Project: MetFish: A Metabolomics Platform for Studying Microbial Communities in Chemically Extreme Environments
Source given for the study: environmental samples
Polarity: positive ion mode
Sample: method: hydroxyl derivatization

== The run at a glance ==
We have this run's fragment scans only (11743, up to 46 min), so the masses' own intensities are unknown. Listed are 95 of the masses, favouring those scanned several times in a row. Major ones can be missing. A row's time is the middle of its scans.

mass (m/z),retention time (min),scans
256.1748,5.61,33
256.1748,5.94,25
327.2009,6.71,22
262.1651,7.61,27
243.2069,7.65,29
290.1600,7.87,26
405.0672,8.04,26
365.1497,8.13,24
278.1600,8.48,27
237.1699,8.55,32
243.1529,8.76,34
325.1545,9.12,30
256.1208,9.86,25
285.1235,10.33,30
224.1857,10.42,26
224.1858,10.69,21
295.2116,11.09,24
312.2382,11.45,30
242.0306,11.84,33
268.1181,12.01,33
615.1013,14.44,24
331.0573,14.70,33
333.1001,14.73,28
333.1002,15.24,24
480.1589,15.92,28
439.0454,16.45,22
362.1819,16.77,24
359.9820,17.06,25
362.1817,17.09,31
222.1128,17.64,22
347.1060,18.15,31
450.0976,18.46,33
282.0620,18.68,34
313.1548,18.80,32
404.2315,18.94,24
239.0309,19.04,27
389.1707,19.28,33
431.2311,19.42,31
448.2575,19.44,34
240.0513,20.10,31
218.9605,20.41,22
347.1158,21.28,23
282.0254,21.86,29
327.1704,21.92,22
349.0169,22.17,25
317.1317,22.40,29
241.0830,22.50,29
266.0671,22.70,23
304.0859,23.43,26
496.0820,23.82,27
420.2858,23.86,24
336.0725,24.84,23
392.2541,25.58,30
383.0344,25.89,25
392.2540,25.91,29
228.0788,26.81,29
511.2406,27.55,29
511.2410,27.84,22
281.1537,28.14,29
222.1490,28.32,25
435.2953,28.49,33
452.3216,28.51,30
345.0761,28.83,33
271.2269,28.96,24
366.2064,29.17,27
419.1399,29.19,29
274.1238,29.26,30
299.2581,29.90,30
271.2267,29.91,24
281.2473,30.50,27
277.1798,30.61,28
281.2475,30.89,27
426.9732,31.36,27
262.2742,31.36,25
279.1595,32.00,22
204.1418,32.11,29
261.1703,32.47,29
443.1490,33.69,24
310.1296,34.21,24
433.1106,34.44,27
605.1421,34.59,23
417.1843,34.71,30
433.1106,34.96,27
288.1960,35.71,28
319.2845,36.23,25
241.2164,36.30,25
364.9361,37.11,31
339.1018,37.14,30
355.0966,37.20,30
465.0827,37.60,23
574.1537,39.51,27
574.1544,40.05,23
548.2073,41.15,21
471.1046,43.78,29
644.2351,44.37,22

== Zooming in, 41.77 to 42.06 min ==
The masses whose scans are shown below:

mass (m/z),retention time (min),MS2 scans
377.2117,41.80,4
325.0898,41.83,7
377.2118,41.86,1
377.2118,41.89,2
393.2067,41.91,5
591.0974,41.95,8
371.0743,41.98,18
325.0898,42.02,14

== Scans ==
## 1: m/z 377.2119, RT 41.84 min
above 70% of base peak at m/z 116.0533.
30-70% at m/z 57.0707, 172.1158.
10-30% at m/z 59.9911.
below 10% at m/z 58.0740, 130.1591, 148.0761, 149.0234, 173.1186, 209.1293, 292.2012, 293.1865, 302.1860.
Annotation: Tentative composition C18H37N2S3+. Estimated probability 0.67.
Peaks:
- 172.1158 = C9H18NS+
- 116.0533 = C5H10NS+
- 59.9911 = CH2NS+
- 57.0707 = C4H9+

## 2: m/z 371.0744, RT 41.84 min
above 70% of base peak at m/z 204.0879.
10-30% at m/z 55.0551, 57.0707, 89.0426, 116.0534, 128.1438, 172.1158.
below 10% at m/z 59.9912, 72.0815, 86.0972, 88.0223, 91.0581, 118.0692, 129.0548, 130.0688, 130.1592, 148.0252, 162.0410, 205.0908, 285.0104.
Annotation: Low-mass fragments fit 128.1438 C8H18N+, 86.0972 C5H12N+, 57.0707 C4H9+, 55.0551 C4H7+.

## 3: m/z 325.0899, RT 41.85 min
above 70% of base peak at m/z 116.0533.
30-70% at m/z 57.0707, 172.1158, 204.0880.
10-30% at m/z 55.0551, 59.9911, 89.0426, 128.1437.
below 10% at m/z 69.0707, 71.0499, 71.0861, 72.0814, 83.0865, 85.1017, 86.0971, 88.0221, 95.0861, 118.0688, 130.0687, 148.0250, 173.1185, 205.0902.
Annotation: Low-mass fragments fit 57.0707 C4H9+, 55.0551 C4H7+.

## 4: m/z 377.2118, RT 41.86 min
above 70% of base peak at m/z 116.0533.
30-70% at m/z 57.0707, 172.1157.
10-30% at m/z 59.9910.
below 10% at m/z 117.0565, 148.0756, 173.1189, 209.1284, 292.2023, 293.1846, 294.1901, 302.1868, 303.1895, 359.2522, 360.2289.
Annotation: Tentative composition C18H37N2S3+. Estimated probability 0.67.
Peaks:
- 172.1157 = C9H18NS+
- 116.0533 = C5H10NS+
- 59.9910 = CH2NS+
- 57.0707 = C4H9+

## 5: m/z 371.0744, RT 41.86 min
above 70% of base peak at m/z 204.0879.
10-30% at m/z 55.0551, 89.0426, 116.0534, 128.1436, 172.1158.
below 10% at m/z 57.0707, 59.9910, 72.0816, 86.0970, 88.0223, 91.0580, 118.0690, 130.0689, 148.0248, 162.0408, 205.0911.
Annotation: Low-mass fragments fit 128.1436 C8H18N+, 86.0970 C5H12N+, 57.0707 C4H9+, 55.0551 C4H7+.

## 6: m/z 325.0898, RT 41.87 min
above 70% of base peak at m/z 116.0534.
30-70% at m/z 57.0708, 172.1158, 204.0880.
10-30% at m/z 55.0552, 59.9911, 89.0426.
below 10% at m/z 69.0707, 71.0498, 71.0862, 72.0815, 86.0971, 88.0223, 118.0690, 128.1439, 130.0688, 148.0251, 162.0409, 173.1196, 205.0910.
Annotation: Low-mass fragments fit 57.0708 C4H9+.

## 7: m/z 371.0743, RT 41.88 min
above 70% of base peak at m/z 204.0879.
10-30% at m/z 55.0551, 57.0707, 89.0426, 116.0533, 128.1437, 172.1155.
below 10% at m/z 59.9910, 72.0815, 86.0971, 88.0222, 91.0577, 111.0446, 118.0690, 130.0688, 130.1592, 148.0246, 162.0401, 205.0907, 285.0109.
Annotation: Low-mass fragments fit 128.1437 C8H18N+, 86.0971 C5H12N+, 57.0707 C4H9+, 55.0551 C4H7+.

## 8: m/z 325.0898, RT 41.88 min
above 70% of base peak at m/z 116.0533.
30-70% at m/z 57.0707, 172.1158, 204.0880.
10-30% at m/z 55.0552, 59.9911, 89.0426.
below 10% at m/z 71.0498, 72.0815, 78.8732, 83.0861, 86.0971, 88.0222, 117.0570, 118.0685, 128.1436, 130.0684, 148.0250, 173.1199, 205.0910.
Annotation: Low-mass fragments fit 57.0707 C4H9+.

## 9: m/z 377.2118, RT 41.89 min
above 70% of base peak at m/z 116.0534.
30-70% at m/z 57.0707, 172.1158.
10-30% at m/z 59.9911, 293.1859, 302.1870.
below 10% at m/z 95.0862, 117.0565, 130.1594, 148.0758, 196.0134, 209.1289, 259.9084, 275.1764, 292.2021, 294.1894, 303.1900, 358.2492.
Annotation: Tentative composition C18H37N2S3+. Estimated probability 0.67.
Peaks:
- 172.1158 = C9H18NS+
- 116.0534 = C5H10NS+
- 59.9911 = CH2NS+
- 57.0707 = C4H9+

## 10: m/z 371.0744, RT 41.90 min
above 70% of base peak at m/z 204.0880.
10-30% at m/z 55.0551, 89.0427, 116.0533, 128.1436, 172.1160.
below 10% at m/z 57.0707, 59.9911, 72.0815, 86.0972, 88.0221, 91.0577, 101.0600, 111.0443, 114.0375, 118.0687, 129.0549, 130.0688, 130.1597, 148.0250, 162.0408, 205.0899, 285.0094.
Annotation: Low-mass fragments fit 128.1436 C8H18N+, 86.0972 C5H12N+, 57.0707 C4H9+, 55.0551 C4H7+.

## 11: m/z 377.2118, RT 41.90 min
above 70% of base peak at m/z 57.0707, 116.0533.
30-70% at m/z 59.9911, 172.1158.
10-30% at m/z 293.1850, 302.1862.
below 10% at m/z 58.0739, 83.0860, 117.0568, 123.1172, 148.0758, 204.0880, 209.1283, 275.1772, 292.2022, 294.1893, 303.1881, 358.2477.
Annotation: Tentative composition C18H37N2S3+. Estimated probability 0.67.
Peaks:
- 172.1158 = C9H18NS+
- 116.0533 = C5H10NS+
- 59.9911 = CH2NS+
- 57.0707 = C4H9+

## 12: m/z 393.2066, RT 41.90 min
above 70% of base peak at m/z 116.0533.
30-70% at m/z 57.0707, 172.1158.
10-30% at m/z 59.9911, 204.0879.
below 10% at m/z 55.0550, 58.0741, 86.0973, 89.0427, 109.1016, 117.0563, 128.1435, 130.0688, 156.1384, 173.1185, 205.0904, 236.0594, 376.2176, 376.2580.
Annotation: C18H37N2OS3+; most likely C18H36N2OS3 as [M+H]+. No structure assigned. Estimated probability 0.89.
Peaks:
- 204.0879 = C9H18NS2+
- 172.1158 = C9H18NS+
- 116.0533 = C5H10NS+
- 89.0427 = C4H9S+
- 59.9911 = CH2NS+
- 57.0707 = C4H9+
Chance of each structure for C18H36N2OS3 [M+H]+:
- CCCCN(CCCC)C(=O)SSC(=S)N(CCCC)CCCC (in silico) (0.16)
- CCCCN(CCCC)C(=S)S(=O)C(=S)N(CCCC)CCCC (in silico) (0.03)
- not listed (0.81)

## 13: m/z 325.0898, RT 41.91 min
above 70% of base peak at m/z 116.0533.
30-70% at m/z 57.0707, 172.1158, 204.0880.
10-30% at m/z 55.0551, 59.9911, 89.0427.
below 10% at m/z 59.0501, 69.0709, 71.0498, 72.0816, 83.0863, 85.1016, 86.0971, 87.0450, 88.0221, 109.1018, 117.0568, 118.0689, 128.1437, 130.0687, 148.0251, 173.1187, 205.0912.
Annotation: Low-mass fragments fit 57.0707 C4H9+, 55.0551 C4H7+.

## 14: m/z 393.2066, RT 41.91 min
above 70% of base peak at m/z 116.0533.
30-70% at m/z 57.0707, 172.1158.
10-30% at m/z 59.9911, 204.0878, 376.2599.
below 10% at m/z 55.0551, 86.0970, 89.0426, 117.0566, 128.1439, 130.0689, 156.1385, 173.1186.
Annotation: C18H37N2OS3+; most likely C18H36N2OS3 as [M+H]+. No structure assigned. Estimated probability 0.89.
Peaks:
- 204.0878 = C9H18NS2+
- 172.1158 = C9H18NS+
- 116.0533 = C5H10NS+
- 89.0426 = C4H9S+
- 59.9911 = CH2NS+
- 57.0707 = C4H9+
- 55.0551 = C4H7+
Chance of each structure for C18H36N2OS3 [M+H]+:
- CCCCN(CCCC)C(=O)SSC(=S)N(CCCC)CCCC (in silico) (0.16)
- CCCCN(CCCC)C(=S)S(=O)C(=S)N(CCCC)CCCC (in silico) (0.03)
- not listed (0.81)

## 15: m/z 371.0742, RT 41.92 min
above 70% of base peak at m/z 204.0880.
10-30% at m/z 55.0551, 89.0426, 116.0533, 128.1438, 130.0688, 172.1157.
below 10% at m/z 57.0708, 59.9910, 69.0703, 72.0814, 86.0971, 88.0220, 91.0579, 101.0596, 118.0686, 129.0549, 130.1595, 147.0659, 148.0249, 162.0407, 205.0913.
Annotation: Low-mass fragments fit 128.1438 C8H18N+, 57.0708 C4H9+, 55.0551 C4H7+.

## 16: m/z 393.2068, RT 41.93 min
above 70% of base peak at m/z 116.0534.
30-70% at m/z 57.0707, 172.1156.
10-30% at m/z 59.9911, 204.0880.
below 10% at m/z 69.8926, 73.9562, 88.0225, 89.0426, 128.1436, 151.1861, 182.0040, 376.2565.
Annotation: C18H37N2OS3+; most likely C18H36N2OS3 as [M+H]+. No structure assigned. Estimated probability 0.89.
Peaks:
- 204.0880 = C9H18NS2+
- 172.1156 = C9H18NS+
- 116.0534 = C5H10NS+
- 89.0426 = C4H9S+
- 59.9911 = CH2NS+
- 57.0707 = C4H9+
Chance of each structure for C18H36N2OS3 [M+H]+:
- CCCCN(CCCC)C(=O)SSC(=S)N(CCCC)CCCC (in silico) (0.16)
- CCCCN(CCCC)C(=S)S(=O)C(=S)N(CCCC)CCCC (in silico) (0.03)
- not listed (0.81)

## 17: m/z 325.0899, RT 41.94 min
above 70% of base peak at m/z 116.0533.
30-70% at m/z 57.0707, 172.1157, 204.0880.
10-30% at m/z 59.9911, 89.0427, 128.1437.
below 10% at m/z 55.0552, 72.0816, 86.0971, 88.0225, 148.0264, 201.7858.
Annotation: Low-mass fragments fit 57.0707 C4H9+.

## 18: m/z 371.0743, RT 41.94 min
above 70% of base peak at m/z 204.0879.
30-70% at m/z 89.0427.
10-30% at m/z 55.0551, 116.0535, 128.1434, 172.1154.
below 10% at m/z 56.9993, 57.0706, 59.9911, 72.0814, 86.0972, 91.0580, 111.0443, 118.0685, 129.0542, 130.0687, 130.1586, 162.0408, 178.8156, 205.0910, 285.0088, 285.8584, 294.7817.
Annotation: Low-mass fragments fit 86.0972 C5H12N+, 57.0706 C4H9+, 55.0551 C4H7+.

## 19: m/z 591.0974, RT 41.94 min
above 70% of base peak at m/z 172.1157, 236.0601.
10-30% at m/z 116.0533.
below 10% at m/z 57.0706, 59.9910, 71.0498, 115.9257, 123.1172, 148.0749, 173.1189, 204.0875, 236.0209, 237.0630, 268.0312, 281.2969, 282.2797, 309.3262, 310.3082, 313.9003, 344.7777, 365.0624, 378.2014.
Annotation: Low-mass fragments fit 71.0498 C4H7O+, 57.0706 C4H9+.

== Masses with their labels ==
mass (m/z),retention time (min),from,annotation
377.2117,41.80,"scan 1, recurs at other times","tentatively C18H37N2S3+ (perhaps background, or a peak's tail)"
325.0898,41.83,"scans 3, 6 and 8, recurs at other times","unknown (perhaps background, or a peak's tail)"
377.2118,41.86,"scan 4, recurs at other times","tentatively C18H37N2S3+ (perhaps background, or a peak's tail)"
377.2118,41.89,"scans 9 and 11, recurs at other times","tentatively C18H37N2S3+ (perhaps background, or a peak's tail)"
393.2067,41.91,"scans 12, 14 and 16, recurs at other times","probably C18H36N2OS3 [M+H]+ (perhaps background, or a peak's tail)"
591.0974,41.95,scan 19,unknown
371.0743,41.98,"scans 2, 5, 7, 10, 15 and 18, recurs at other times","unknown (perhaps background, or a peak's tail)"
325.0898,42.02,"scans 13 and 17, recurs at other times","unknown (perhaps background, or a peak's tail)"